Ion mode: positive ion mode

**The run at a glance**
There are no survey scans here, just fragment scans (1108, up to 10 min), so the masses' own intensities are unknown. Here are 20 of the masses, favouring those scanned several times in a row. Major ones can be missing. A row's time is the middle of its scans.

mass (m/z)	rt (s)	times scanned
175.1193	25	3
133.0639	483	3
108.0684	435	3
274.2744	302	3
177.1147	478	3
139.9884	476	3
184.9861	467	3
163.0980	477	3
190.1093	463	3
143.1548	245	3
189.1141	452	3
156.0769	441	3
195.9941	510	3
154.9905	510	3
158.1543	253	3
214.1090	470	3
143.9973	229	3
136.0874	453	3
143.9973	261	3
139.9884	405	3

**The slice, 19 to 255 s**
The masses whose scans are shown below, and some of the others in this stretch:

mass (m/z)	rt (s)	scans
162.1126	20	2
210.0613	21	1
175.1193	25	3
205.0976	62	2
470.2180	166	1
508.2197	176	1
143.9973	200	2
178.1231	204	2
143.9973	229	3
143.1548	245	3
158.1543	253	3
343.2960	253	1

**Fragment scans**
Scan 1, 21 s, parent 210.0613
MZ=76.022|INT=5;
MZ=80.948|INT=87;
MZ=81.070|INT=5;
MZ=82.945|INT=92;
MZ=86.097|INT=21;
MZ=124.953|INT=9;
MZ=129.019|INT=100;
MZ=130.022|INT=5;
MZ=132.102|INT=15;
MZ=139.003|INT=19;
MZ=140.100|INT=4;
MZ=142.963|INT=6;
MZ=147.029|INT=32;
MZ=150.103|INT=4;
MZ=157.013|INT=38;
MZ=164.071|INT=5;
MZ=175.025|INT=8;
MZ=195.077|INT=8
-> The ion is C6H12NO7+. Likely class: Carboxylic acids and derivatives.
Peak assignments:
129.019: C5H5O4+
147.029: C5H7O5+ (loss of CH5NO2)
157.013: C6H5O5+ (loss of 2 H2O + NH3)
175.025: C6H7O6+ (loss of H2O + NH3)

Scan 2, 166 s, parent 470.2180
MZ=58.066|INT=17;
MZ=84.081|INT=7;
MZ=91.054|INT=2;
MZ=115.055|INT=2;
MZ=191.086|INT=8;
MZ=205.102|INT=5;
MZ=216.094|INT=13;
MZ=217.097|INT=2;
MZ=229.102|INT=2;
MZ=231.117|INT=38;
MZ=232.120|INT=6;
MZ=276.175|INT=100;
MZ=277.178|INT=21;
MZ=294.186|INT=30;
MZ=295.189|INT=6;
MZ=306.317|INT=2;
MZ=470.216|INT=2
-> Likely formula C26H31NO7 ([M+H]+, ion C26H32NO7+). Likely class: Organooxygen compounds.
Peak assignments:
58.066: C3H8N+
84.081: C5H10N+
191.086: C15H11+
205.102: C16H13+
216.094: C17H12+•
231.117: C18H15+
276.175: C20H22N+
294.186: C20H24NO+
470.216: precursor
Ranked candidates for C26H31NO7 [M+H]+:
CN(C)CCC=C1c2ccccc2CC(OC2OC(C(=O)O)C(O)C(O)C2O)c2ccccc21 (in silico): 0.18
C[N+](C)(CCC=C1c2ccccc2CC(O)c2ccccc21)C1OC(C(=O)[O-])C(O)C(O)C1O: 0.09
not listed: 0.73

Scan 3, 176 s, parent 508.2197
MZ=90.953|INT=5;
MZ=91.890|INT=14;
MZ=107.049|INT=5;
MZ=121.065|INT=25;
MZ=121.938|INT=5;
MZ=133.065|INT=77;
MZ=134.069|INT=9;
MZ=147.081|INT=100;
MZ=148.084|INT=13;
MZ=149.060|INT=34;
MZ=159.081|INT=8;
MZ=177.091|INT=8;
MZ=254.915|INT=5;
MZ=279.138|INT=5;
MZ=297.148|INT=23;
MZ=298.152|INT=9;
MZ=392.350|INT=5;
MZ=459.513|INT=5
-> Likely formula C25H30O10 ([M+NH4]+, ion C25H34NO10+).
Peak assignments:
107.049: C7H7O+
121.065: C8H9O+
133.065: C9H9O+
147.081: C10H11O+
149.060: C9H9O2+
159.081: C11H11O+
177.091: C11H13O2+
279.138: C19H19O2+
297.148: C19H21O3+
Ranked candidates for C25H30O10 [M+NH4]+:
O=C(CCc1cccc(O)c1)CC(CCc1cccc(O)c1)OC1OC(C(=O)O)C(O)C(O)C1O (in silico): 0.15
not listed: 0.85

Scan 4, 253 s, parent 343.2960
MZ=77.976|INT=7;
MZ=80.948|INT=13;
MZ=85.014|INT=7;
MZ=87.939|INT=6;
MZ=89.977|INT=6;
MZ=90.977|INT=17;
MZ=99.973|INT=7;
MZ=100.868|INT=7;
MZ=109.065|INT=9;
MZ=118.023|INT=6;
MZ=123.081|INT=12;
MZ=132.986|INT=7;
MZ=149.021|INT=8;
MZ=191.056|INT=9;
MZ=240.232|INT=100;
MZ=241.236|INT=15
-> The ion is C19H39N2O3+. Likely class: Carboxylic acids and derivatives.
Peak assignments:
109.065: C7H9O+
123.081: C8H11O+
240.232: C15H30NO+

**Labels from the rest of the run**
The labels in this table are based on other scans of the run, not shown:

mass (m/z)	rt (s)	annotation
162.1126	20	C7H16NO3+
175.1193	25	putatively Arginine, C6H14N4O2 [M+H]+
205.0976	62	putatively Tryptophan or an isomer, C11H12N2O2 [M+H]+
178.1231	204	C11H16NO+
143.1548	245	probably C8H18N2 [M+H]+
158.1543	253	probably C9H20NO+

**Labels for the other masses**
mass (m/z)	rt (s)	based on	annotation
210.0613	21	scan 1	C6H12NO7+
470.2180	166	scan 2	probably C26H31NO7 [M+H]+
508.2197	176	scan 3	probably C25H30O10 [M+NH4]+
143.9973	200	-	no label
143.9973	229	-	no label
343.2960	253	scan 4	C19H39N2O3+